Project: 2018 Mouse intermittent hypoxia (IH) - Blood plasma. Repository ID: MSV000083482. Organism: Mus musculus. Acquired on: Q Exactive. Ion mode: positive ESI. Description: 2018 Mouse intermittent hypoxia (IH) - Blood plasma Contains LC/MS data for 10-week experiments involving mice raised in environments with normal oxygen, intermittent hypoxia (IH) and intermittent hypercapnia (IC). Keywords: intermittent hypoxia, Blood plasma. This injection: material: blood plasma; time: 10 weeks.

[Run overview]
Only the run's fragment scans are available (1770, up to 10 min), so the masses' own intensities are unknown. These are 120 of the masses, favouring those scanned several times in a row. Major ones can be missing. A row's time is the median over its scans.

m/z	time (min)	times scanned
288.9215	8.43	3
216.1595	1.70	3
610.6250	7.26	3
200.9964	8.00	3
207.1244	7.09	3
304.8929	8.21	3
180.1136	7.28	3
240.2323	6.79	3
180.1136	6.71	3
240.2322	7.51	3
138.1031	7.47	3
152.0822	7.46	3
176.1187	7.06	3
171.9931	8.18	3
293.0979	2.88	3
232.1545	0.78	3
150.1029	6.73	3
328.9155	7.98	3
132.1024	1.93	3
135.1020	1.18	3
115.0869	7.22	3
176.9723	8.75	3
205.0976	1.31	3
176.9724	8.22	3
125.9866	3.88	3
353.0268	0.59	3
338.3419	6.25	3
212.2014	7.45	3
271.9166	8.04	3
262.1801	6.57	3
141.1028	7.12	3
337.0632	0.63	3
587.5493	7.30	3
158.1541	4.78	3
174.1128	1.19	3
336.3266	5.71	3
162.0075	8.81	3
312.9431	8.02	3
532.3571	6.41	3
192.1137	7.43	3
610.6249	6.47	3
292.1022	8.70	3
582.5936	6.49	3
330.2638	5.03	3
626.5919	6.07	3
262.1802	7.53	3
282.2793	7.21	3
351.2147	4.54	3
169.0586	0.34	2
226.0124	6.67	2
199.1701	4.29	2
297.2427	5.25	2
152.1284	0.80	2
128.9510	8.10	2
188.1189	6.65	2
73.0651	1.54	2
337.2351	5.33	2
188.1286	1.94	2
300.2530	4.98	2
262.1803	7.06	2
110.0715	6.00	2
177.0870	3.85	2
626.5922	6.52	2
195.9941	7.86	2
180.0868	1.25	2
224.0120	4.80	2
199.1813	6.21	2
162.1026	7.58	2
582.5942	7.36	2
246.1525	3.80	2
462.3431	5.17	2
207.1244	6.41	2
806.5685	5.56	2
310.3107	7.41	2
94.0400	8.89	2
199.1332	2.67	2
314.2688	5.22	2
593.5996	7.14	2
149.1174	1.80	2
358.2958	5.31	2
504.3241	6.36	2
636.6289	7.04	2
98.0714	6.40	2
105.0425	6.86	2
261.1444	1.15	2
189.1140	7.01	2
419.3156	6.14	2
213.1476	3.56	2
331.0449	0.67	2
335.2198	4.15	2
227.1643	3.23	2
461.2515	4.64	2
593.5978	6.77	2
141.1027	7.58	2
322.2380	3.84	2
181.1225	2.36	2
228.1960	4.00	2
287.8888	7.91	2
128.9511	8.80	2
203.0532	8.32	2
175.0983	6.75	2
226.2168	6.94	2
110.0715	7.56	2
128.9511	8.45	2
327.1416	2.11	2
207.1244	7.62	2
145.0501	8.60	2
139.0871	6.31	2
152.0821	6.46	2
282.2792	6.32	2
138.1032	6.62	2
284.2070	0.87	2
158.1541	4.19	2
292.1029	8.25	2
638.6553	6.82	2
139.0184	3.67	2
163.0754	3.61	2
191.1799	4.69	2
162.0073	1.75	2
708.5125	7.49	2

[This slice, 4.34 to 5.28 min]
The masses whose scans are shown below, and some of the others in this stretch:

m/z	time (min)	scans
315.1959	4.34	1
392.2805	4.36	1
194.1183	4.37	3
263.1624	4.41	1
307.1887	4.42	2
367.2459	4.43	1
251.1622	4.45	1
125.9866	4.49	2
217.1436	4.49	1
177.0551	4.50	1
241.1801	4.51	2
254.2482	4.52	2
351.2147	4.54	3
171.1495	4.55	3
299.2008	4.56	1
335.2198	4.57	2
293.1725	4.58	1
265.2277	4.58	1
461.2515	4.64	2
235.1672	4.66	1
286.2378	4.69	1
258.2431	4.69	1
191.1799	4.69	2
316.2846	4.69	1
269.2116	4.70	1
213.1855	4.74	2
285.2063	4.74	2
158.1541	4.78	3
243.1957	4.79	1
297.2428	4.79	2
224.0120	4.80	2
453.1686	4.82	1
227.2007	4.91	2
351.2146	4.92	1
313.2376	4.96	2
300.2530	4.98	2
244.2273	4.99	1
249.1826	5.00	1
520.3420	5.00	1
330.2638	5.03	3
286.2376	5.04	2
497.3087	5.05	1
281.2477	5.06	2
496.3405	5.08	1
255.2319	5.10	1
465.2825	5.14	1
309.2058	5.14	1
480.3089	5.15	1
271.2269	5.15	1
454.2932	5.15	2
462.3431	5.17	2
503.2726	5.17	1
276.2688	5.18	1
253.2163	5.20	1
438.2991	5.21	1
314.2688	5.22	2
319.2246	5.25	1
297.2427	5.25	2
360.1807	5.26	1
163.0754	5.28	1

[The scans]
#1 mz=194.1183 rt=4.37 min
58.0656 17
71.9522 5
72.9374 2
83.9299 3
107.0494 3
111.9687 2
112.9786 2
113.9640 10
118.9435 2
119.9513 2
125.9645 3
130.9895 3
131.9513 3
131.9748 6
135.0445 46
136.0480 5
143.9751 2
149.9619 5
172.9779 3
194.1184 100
Composition C11H16NO2+; not identified further. Estimated probability 0.96.
Annotated peaks:
  m/z 194.1184 precursor
  m/z 135.0445 C8H7O2+ loss of C3H9N
  m/z 107.0494 C7H7O+ loss of C4H9NO
  m/z 58.0656 C3H8N+
Ranked candidates for C11H15NO2 [M+H]+:
  0.10 Butyl 4-aminobenzoate, CCCCOC(=O)c1ccc(N)cc1
  0.03 1,3-Benzodioxolylbutanamine, CCC(N)Cc1ccc2c(c1)OCO2
  0.87 none of these

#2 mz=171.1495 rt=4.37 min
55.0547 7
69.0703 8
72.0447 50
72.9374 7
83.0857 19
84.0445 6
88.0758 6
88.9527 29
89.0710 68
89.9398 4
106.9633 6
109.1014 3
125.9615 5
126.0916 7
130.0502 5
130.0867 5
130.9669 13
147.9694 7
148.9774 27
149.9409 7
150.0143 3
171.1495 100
Composition C9H19N2O+; not identified further. Estimated probability 0.96.
Annotated peaks:
  m/z 171.1495 precursor
  m/z 126.0916 C7H12NO+ loss of C2H7N
  m/z 109.1014 C8H13+ loss of CH6N2O
  m/z 89.0710 C3H9N2O+ loss of C6H10
  m/z 88.0758 C4H10NO+ loss of C5H9N
  m/z 84.0445 C4H6NO+ loss of C5H13N
  m/z 83.0857 C6H11+ loss of C3H8N2O
  m/z 72.0447 C3H6NO+ loss of C6H13N
  m/z 69.0703 C5H9+
  m/z 55.0547 C4H7+
Ranked candidates for C9H18N2O [M+H]+:
  0.38 3-Cyclohexyl-1,1-dimethylurea, CN(C)C(=O)NC1CCCCC1
  0.62 none of these

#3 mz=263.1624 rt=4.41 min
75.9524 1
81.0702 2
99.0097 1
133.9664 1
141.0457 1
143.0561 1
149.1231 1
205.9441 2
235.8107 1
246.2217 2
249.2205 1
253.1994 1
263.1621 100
Composition C14H24NaO3+; not identified further. Another ion of the same compound would help confirm this.

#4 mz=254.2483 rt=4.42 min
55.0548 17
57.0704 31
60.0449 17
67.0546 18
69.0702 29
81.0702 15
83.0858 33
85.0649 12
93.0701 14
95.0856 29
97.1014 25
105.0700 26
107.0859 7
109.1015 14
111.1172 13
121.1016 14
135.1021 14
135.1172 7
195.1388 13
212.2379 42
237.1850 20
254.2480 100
Composition C16H32NO+; not identified further. Estimated probability 1.00.
Annotated peaks:
  m/z 254.2480 precursor
  m/z 212.2379 C14H30N+ loss of C2H2O
  m/z 135.1172 C10H15+
  m/z 121.1016 C9H13+
  m/z 111.1172 C8H15+
  m/z 109.1015 C8H13+
  m/z 107.0859 C8H11+
  m/z 105.0700 C8H9+
  m/z 97.1014 C7H13+
  m/z 95.0856 C7H11+
  m/z 93.0701 C7H9+
  m/z 85.0649 C5H9O+
  m/z 83.0858 C6H11+
  m/z 81.0702 C6H9+
  m/z 69.0702 C5H9+
  m/z 67.0546 C5H7+
  m/z 60.0449 C2H6NO+
  m/z 57.0704 C4H9+
  m/z 55.0548 C4H7+

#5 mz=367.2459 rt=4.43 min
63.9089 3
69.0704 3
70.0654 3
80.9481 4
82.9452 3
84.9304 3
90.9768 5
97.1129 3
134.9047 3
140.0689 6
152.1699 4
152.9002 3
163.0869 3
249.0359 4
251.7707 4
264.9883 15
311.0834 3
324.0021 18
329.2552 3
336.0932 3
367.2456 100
Low-mass fragments fit 70.0654 C4H8N+, 69.0704 C5H9+. Formula: undetermined. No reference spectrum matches.

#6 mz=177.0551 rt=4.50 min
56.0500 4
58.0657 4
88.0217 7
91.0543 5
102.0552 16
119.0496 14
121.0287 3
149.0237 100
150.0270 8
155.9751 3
[M+H-H2O]+ of C10H10O4, probably Monoethyl phthalate, CCOC(=O)c1ccccc1C(=O)O. Estimated probability 0.74.
Annotated peaks:
  m/z 149.0237 C8H5O3+ loss of C2H4
  m/z 119.0496 C8H7O+ loss of C2H2O2
  m/z 91.0543 C7H7+ loss of C3H2O3
Ranked candidates for C10H10O4 [M+H-H2O]+:
  0.74 Monoethyl phthalate, CCOC(=O)c1ccccc1C(=O)O
  0.26 none of these

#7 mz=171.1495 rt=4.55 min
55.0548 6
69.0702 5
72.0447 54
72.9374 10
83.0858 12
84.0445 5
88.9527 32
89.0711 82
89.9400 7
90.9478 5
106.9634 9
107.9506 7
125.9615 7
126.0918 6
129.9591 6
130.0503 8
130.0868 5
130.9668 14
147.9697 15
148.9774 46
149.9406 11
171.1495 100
Composition C9H19N2O+; not identified further. Estimated probability 0.96.
Annotated peaks:
  m/z 171.1495 precursor
  m/z 126.0918 C7H12NO+ loss of C2H7N
  m/z 89.0711 C3H9N2O+ loss of C6H10
  m/z 84.0445 C4H6NO+ loss of C5H13N
  m/z 83.0858 C6H11+ loss of C3H8N2O
  m/z 72.0447 C3H6NO+ loss of C6H13N
  m/z 69.0702 C5H9+
  m/z 55.0548 C4H7+
Ranked candidates for C9H18N2O [M+H]+:
  0.38 3-Cyclohexyl-1,1-dimethylurea, CN(C)C(=O)NC1CCCCC1
  0.62 none of these

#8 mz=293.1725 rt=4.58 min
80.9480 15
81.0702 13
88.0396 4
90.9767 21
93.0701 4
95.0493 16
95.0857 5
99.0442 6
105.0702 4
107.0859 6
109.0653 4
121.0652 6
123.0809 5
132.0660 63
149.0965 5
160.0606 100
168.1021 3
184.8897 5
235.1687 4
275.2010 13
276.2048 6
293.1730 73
Composition C15H26NaO4+; not identified further. Another ion of the same compound would help confirm this. Some main peaks are unassigned, so the spectrum may be mixed.

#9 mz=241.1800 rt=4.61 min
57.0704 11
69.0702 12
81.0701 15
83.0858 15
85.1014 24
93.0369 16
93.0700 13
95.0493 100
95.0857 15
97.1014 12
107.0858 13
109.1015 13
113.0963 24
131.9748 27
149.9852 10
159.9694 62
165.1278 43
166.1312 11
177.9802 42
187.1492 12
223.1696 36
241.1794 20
Likely formula C14H24O3 ([M+H]+, ion C14H25O3+). Estimated probability 0.91.
Annotated peaks:
  m/z 241.1794 precursor
  m/z 223.1696 C14H23O2+ loss of H2O
  m/z 187.1492 C14H19+ loss of 3 H2O
  m/z 165.1278 C11H17O+ loss of C3H8O2
  m/z 113.0963 C7H13O+
  m/z 109.1015 C8H13+
  m/z 107.0858 C8H11+
  m/z 97.1014 C7H13+
  m/z 95.0857 C7H11+
  m/z 95.0493 C6H7O+
  m/z 93.0700 C7H9+
  m/z 85.1014 C6H13+
  m/z 83.0858 C6H11+
  m/z 81.0701 C6H9+
  m/z 69.0702 C5H9+
  m/z 57.0704 C4H9+
Ranked candidates for C14H24O3 [M+H]+:
  0.26 tetradecane-2,5,8-trione, CCCCCCC(=O)CCC(=O)CCC(C)=O
  0.74 none of these

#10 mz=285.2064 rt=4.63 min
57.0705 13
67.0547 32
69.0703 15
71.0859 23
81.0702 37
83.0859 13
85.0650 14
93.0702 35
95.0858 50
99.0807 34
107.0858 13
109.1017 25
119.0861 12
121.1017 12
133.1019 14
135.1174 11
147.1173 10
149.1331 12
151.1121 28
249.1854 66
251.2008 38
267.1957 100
Likely formula C16H28O4 ([M+H]+, ion C16H29O4+). Estimated probability 0.77.
Annotated peaks:
  m/z 267.1957 C16H27O3+ loss of H2O
  m/z 249.1854 C16H25O2+ loss of 2 H2O
  m/z 151.1121 C10H15O+
  m/z 149.1331 C11H17+
  m/z 147.1173 C11H15+
  m/z 135.1174 C10H15+
  m/z 133.1019 C10H13+
  m/z 121.1017 C9H13+
  m/z 119.0861 C9H11+
  m/z 109.1017 C8H13+
  m/z 107.0858 C8H11+
  m/z 99.0807 C6H11O+
  m/z 95.0858 C7H11+
  m/z 93.0702 C7H9+
  m/z 85.0650 C5H9O+
  m/z 83.0859 C6H11+
  m/z 81.0702 C6H9+
  m/z 71.0859 C5H11+
  m/z 69.0703 C5H9+
  m/z 67.0547 C5H7+
  m/z 57.0705 C4H9+

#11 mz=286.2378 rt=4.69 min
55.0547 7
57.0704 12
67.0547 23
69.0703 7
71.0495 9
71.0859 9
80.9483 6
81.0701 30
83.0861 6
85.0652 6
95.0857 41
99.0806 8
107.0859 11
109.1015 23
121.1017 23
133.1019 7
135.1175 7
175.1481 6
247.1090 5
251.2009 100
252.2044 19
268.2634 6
Likely formula C16H28O3 ([M+NH4]+, ion C16H32NO3+). Estimated probability 0.92.
Annotated peaks:
  m/z 251.2009 C16H27O2+ loss of H2O + NH3
  m/z 175.1481 C13H19+
  m/z 135.1175 C10H15+
  m/z 133.1019 C10H13+
  m/z 121.1017 C9H13+
  m/z 109.1015 C8H13+
  m/z 107.0859 C8H11+
  m/z 99.0806 C6H11O+
  m/z 95.0857 C7H11+
  m/z 85.0652 C5H9O+
  m/z 83.0861 C6H11+
  m/z 81.0701 C6H9+
  m/z 71.0859 C5H11+
  m/z 71.0495 C4H7O+
  m/z 69.0703 C5H9+
  m/z 67.0547 C5H7+
  m/z 57.0704 C4H9+
  m/z 55.0547 C4H7+

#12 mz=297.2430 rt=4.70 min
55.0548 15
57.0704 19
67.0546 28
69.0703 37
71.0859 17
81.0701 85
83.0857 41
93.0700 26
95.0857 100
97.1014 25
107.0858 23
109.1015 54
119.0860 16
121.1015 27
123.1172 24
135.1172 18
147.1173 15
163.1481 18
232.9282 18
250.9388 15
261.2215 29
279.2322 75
Composition C18H33O3+; not identified further. Estimated probability 1.00.
Annotated peaks:
  m/z 279.2322 C18H31O2+ loss of H2O
  m/z 261.2215 C18H29O+ loss of 2 H2O
  m/z 163.1481 C12H19+
  m/z 147.1173 C11H15+
  m/z 135.1172 C10H15+
  m/z 123.1172 C9H15+
  m/z 121.1015 C9H13+
  m/z 119.0860 C9H11+
  m/z 109.1015 C8H13+
  m/z 107.0858 C8H11+
  m/z 97.1014 C7H13+
  m/z 95.0857 C7H11+
  m/z 93.0700 C7H9+
  m/z 83.0857 C6H11+
  m/z 81.0701 C6H9+
  m/z 71.0859 C5H11+
  m/z 69.0703 C5H9+
  m/z 67.0546 C5H7+
  m/z 57.0704 C4H9+
  m/z 55.0548 C4H7+

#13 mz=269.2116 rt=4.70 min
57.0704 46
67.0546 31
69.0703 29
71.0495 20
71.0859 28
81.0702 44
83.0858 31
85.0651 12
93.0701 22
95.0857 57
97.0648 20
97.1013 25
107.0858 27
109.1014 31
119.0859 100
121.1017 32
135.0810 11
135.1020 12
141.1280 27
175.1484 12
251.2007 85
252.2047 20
Appears at about the same time as scan 11, and together they fit one molecule, C16H28O3, as [M+NH4]+ there and [M+H]+ here. The ion is then C16H29O3+.
Annotated peaks:
  m/z 251.2007 C16H27O2+ loss of H2O
  m/z 141.1280 C9H17O+
  m/z 135.0810 C9H11O+
  m/z 121.1017 C9H13+
  m/z 119.0859 C9H11+
  m/z 109.1014 C8H13+
  m/z 107.0858 C8H11+
  m/z 97.1013 C7H13+
  m/z 97.0648 C6H9O+
  m/z 95.0857 C7H11+
  m/z 93.0701 C7H9+
  m/z 85.0651 C5H9O+
  m/z 83.0858 C6H11+
  m/z 81.0702 C6H9+
  m/z 71.0859 C5H11+
  m/z 69.0703 C5H9+
  m/z 67.0546 C5H7+
  m/z 57.0704 C4H9+

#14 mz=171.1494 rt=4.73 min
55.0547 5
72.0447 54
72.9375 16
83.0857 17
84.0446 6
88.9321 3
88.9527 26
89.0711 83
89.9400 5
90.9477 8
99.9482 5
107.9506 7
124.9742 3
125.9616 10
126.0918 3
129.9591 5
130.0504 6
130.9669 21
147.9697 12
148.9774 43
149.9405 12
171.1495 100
Composition C9H19N2O+; not identified further. Estimated probability 0.96.
Annotated peaks:
  m/z 171.1495 precursor
  m/z 89.0711 C3H9N2O+ loss of C6H10
  m/z 84.0446 C4H6NO+ loss of C5H13N
  m/z 83.0857 C6H11+ loss of C3H8N2O
  m/z 72.0447 C3H6NO+ loss of C6H13N
  m/z 55.0547 C4H7+
Ranked candidates for C9H18N2O [M+H]+:
  0.38 3-Cyclohexyl-1,1-dimethylurea, CN(C)C(=O)NC1CCCCC1
  0.62 none of these

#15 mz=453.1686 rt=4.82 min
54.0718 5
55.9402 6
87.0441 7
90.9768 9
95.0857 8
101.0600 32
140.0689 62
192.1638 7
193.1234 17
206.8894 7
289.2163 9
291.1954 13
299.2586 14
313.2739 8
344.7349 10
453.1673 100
Low-mass fragments fit 101.0600 C5H9O2+, 95.0857 C7H11+, 87.0441 C4H7O2+. Formula: undetermined. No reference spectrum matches.

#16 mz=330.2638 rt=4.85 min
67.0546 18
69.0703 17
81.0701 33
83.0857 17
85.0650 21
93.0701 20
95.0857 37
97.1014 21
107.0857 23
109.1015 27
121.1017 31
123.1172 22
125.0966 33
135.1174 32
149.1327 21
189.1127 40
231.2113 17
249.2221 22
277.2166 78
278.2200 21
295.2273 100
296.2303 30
Likely formula C18H32O4 ([M+NH4]+, ion C18H36NO4+). Estimated probability 0.97.
Annotated peaks:
  m/z 295.2273 C18H31O3+ loss of H2O + NH3
  m/z 277.2166 C18H29O2+ loss of 2 H2O + NH3
  m/z 249.2221 C17H29O+
  m/z 231.2113 C17H27+
  m/z 189.1127 C9H17O4+
  m/z 149.1327 C11H17+
  m/z 135.1174 C10H15+
  m/z 125.0966 C8H13O+
  m/z 123.1172 C9H15+
  m/z 121.1017 C9H13+
  m/z 109.1015 C8H13+
  m/z 107.0857 C8H11+
  m/z 97.1014 C7H13+
  m/z 95.0857 C7H11+
  m/z 93.0701 C7H9+
  m/z 85.0650 C5H9O+
  m/z 83.0857 C6H11+
  m/z 81.0701 C6H9+
  m/z 69.0703 C5H9+
  m/z 67.0546 C5H7+

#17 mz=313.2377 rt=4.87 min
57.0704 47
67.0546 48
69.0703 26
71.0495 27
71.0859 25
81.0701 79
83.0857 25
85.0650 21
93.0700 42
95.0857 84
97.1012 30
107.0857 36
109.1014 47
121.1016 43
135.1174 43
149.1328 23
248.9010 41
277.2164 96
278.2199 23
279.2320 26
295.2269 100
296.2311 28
Elutes with scan 16, and together they fit one molecule, C18H32O4, as [M+NH4]+ there and [M+H]+ here. So this ion is probably C18H33O4+.
Annotated peaks:
  m/z 295.2269 C18H31O3+ loss of H2O
  m/z 277.2164 C18H29O2+ loss of 2 H2O
  m/z 149.1328 C11H17+
  m/z 135.1174 C10H15+
  m/z 121.1016 C9H13+
  m/z 109.1014 C8H13+
  m/z 107.0857 C8H11+
  m/z 97.1012 C7H13+
  m/z 95.0857 C7H11+
  m/z 93.0700 C7H9+
  m/z 85.0650 C5H9O+
  m/z 83.0857 C6H11+
  m/z 81.0701 C6H9+
  m/z 71.0859 C5H11+
  m/z 71.0495 C4H7O+
  m/z 69.0703 C5H9+
  m/z 67.0546 C5H7+
  m/z 57.0704 C4H9+

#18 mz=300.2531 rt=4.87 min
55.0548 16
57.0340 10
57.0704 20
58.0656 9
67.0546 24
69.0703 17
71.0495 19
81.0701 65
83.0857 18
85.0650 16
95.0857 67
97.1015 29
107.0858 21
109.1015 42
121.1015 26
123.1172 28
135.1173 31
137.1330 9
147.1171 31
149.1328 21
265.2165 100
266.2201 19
Ion formula probably C17H34NO3+. Estimated probability 0.78.
Annotated peaks:
  m/z 265.2165 C17H29O2+ loss of H2O + NH3
  m/z 149.1328 C11H17+
  m/z 147.1171 C11H15+
  m/z 137.1330 C10H17+
  m/z 135.1173 C10H15+
  m/z 123.1172 C9H15+
  m/z 121.1015 C9H13+
  m/z 109.1015 C8H13+
  m/z 107.0858 C8H11+
  m/z 97.1015 C7H13+
  m/z 95.0857 C7H11+
  m/z 85.0650 C5H9O+
  m/z 83.0857 C6H11+
  m/z 81.0701 C6H9+
  m/z 71.0495 C4H7O+
  m/z 69.0703 C5H9+
  m/z 67.0546 C5H7+
  m/z 57.0704 C4H9+
  m/z 57.0340 C3H5O+
  m/z 55.0548 C4H7+

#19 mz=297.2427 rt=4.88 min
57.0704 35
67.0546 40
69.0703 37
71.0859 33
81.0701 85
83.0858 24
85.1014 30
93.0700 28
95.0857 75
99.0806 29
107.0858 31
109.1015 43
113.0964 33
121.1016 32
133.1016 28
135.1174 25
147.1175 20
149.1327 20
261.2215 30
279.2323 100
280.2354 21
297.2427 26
Composition C18H33O3+; not identified further. Estimated probability 1.00.
Annotated peaks:
  m/z 297.2427 precursor
  m/z 279.2323 C18H31O2+ loss of H2O
  m/z 261.2215 C18H29O+ loss of 2 H2O
  m/z 149.1327 C11H17+
  m/z 147.1175 C11H15+
  m/z 135.1174 C10H15+
  m/z 133.1016 C10H13+
  m/z 121.1016 C9H13+
  m/z 113.0964 C7H13O+
  m/z 109.1015 C8H13+
  m/z 107.0858 C8H11+
  m/z 99.0806 C6H11O+
  m/z 95.0857 C7H11+
  m/z 93.0700 C7H9+
  m/z 85.1014 C6H13+
  m/z 83.0858 C6H11+
  m/z 81.0701 C6H9+
  m/z 71.0859 C5H11+
  m/z 69.0703 C5H9+
  m/z 67.0546 C5H7+
  m/z 57.0704 C4H9+

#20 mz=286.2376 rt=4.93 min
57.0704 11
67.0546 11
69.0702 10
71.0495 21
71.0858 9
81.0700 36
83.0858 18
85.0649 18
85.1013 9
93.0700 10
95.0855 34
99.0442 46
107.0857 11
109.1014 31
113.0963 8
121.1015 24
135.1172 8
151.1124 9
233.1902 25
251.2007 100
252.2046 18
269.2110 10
Composition C16H32NO3+; not identified further. Estimated probability 0.99.
Annotated peaks:
  m/z 269.2110 C16H29O3+ loss of NH3
  m/z 251.2007 C16H27O2+ loss of H2O + NH3
  m/z 233.1902 C16H25O+ loss of 2 H2O + NH3
  m/z 151.1124 C10H15O+
  m/z 135.1172 C10H15+
  m/z 121.1015 C9H13+
  m/z 113.0963 C7H13O+
  m/z 109.1014 C8H13+
  m/z 107.0857 C8H11+
  m/z 99.0442 C5H7O2+
  m/z 95.0855 C7H11+
  m/z 93.0700 C7H9+
  m/z 85.1013 C6H13+
  m/z 85.0649 C5H9O+
  m/z 83.0858 C6H11+
  m/z 81.0700 C6H9+
  m/z 71.0858 C5H11+
  m/z 71.0495 C4H7O+
  m/z 69.0702 C5H9+
  m/z 67.0546 C5H7+
  m/z 57.0704 C4H9+

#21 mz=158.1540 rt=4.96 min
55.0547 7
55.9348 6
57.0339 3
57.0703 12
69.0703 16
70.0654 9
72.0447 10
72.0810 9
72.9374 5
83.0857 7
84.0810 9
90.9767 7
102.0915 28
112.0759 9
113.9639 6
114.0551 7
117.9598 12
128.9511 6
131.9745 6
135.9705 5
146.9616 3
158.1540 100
Composition C9H20NO+; not identified further. Estimated probability 0.99.
Annotated peaks:
  m/z 158.1540 precursor
  m/z 102.0915 C5H12NO+ loss of C4H8
  m/z 84.0810 C5H10N+ loss of C4H10O
  m/z 83.0857 C6H11+ loss of C3H9NO
  m/z 72.0810 C4H10N+ loss of C5H10O
  m/z 72.0447 C3H6NO+ loss of C6H14
  m/z 70.0654 C4H8N+ loss of C5H12O
  m/z 69.0703 C5H9+ loss of C4H11NO
  m/z 57.0703 C4H9+
  m/z 57.0339 C3H5O+
  m/z 55.0547 C4H7+
Ranked candidates for C9H19NO [M+H]+:
  0.19 1-Hydroxy-2,2,6,6-tetramethylpiperidine, CC1(C)CCCC(C)(C)N1O
  0.81 none of these

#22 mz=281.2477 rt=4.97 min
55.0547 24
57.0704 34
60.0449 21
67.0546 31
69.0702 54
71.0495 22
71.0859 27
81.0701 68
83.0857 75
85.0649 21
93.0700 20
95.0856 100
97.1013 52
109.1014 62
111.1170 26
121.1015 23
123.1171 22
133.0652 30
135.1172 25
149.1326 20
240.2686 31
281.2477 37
Composition C18H33O2+; not identified further. Estimated probability 1.00.
Annotated peaks:
  m/z 281.2477 precursor
  m/z 149.1326 C11H17+
  m/z 135.1172 C10H15+
  m/z 123.1171 C9H15+
  m/z 121.1015 C9H13+
  m/z 111.1170 C8H15+
  m/z 109.1014 C8H13+
  m/z 97.1013 C7H13+
  m/z 95.0856 C7H11+
  m/z 93.0700 C7H9+
  m/z 85.0649 C5H9O+
  m/z 83.0857 C6H11+
  m/z 81.0701 C6H9+
  m/z 71.0859 C5H11+
  m/z 71.0495 C4H7O+
  m/z 69.0702 C5H9+
  m/z 67.0546 C5H7+
  m/z 57.0704 C4H9+
  m/z 55.0547 C4H7+

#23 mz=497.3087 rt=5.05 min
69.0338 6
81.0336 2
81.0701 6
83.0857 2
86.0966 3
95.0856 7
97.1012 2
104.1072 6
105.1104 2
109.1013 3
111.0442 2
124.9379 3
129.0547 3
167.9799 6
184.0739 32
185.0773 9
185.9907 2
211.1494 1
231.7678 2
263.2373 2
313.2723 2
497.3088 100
Low-mass fragments fit 129.0547 C6H9O3+, 111.0442 C6H7O2+, 109.1013 C8H13+, 104.1072 C5H14NO+, 97.1012 C7H13+, 95.0856 C7H11+, 86.0966 C5H12N+, 83.0857 C6H11+, 81.0701 C6H9+, 81.0336 C5H5O+, 69.0338 C4H5O+. Formula: undetermined. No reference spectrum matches.

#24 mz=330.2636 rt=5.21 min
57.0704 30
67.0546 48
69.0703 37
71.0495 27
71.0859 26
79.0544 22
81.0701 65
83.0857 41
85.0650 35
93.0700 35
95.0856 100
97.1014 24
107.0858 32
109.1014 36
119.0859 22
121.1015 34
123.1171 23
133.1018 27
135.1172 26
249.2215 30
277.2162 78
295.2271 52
Tentatively CCCCCC1OC1CC1OC1CCCCCCCC(=O)O or a related isomer (C18H32O4, [M+NH4]+). Estimated probability 0.51.
Annotated peaks:
  m/z 295.2271 C18H31O3+ loss of H2O + NH3
  m/z 277.2162 C18H29O2+ loss of 2 H2O + NH3
  m/z 249.2215 C17H29O+
  m/z 135.1172 C10H15+
  m/z 133.1018 C10H13+
  m/z 123.1171 C9H15+
  m/z 121.1015 C9H13+
  m/z 119.0859 C9H11+
  m/z 109.1014 C8H13+
  m/z 107.0858 C8H11+
  m/z 97.1014 C7H13+
  m/z 95.0856 C7H11+
  m/z 93.0700 C7H9+
  m/z 85.0650 C5H9O+
  m/z 83.0857 C6H11+
  m/z 81.0701 C6H9+
  m/z 79.0544 C6H7+
  m/z 71.0859 C5H11+
  m/z 71.0495 C4H7O+
  m/z 69.0703 C5H9+
  m/z 67.0546 C5H7+
  m/z 57.0704 C4H9+
Ranked candidates for C18H32O4 [M+NH4]+:
  0.41 CCCCCC1OC1CC1OC1CCCCCCCC(=O)O
  0.59 none of these

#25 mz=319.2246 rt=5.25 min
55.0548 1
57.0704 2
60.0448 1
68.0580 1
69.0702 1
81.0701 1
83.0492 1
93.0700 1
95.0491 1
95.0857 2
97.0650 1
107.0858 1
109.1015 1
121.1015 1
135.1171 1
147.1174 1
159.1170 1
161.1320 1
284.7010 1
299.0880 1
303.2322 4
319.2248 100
Composition C18H32NaO3+; not identified further. Another ion of the same compound would help confirm this. Estimated probability 0.98.
Annotated peaks:
  m/z 319.2248 precursor
  m/z 161.1320 C12H17+
  m/z 159.1170 C12H15+
  m/z 147.1174 C11H15+
  m/z 135.1171 C10H15+
  m/z 121.1015 C9H13+
  m/z 109.1015 C8H13+
  m/z 107.0858 C8H11+
  m/z 97.0650 C6H9O+
  m/z 95.0857 C7H11+
  m/z 95.0491 C6H7O+
  m/z 93.0700 C7H9+
  m/z 83.0492 C5H7O+
  m/z 81.0701 C6H9+
  m/z 69.0702 C5H9+
  m/z 57.0704 C4H9+
  m/z 55.0548 C4H7+

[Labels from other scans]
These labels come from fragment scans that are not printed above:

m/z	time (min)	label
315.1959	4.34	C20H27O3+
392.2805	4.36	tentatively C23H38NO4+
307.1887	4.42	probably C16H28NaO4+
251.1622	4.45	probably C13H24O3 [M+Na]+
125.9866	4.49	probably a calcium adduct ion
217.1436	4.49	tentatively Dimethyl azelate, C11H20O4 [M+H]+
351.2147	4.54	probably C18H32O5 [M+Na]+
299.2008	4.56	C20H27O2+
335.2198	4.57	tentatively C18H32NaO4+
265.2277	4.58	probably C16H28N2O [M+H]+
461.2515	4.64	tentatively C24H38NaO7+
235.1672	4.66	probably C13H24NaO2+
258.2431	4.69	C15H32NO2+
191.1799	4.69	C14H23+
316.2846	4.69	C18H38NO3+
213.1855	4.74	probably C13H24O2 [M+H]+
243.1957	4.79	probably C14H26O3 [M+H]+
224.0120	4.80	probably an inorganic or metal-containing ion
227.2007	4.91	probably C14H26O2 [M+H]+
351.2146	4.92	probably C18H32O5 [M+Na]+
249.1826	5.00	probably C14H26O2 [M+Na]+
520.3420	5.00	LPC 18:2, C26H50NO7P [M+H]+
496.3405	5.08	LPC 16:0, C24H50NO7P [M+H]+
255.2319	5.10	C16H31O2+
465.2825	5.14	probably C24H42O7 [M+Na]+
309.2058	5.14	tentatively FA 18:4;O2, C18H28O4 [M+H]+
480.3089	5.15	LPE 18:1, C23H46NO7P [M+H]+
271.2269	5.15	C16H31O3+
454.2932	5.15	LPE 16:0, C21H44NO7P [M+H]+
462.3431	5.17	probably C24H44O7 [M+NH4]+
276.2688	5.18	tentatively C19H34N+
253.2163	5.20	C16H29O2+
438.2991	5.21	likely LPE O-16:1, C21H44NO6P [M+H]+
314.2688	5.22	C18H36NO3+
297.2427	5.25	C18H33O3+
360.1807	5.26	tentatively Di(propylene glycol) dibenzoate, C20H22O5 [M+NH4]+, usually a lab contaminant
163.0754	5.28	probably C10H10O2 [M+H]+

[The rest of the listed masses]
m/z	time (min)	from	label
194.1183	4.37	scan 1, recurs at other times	C11H16NO2+ (perhaps background, or a peak's tail)
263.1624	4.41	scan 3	probably C14H24NaO3+
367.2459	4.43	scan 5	unknown
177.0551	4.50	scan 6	likely Monoethyl phthalate, C10H10O4 [M+H-H2O]+, usually a lab contaminant
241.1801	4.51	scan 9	probably C14H24O3 [M+H]+
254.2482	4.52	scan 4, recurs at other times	C16H32NO+ (perhaps background, or a peak's tail)
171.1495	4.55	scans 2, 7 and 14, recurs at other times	C9H19N2O+ (perhaps background, or a peak's tail)
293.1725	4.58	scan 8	probably C15H26NaO4+ (the spectrum may be mixed)
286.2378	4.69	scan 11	probably C16H28O3 [M+NH4]+
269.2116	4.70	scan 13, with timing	probably [M+H]+ of the molecule that gives 286.2378 (C16H28O3)
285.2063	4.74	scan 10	probably C16H28O4 [M+H]+
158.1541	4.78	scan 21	C9H20NO+
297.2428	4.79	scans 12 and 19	C18H33O3+
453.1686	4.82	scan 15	unknown
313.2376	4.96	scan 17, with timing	probably [M+H]+ of the molecule that gives 330.2638 (tentatively CCCCCC1OC1CC1OC1CCCCCCCC(=O)O or an isomer)
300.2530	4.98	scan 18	tentatively C17H34NO3+
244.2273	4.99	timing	probably [M+NH4]+ of the molecule that gives 227.2007 (C14H26O2)
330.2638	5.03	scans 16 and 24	tentatively CCCCCC1OC1CC1OC1CCCCCCCC(=O)O or an isomer, C18H32O4 [M+NH4]+
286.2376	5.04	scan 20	C16H32NO3+
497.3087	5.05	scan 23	unknown
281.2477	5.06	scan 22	C18H33O2+
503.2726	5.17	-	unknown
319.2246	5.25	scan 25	probably C18H32NaO3+

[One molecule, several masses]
- At 4.69 min, 2 masses probably come from one molecule, C16H28O3: 286.2378 [M+NH4]+ and 269.2116 [M+H]+.
- At 4.91 min, 2 masses probably come from one molecule, C14H26O2: 227.2007 [M+H]+ and 244.2273 [M+NH4]+.
- At 5.03 min, 2 masses probably come from one molecule, tentatively CCCCCC1OC1CC1OC1CCCCCCCC(=O)O or an isomer (C18H32O4): 330.2638 [M+NH4]+ and 313.2376 [M+H]+.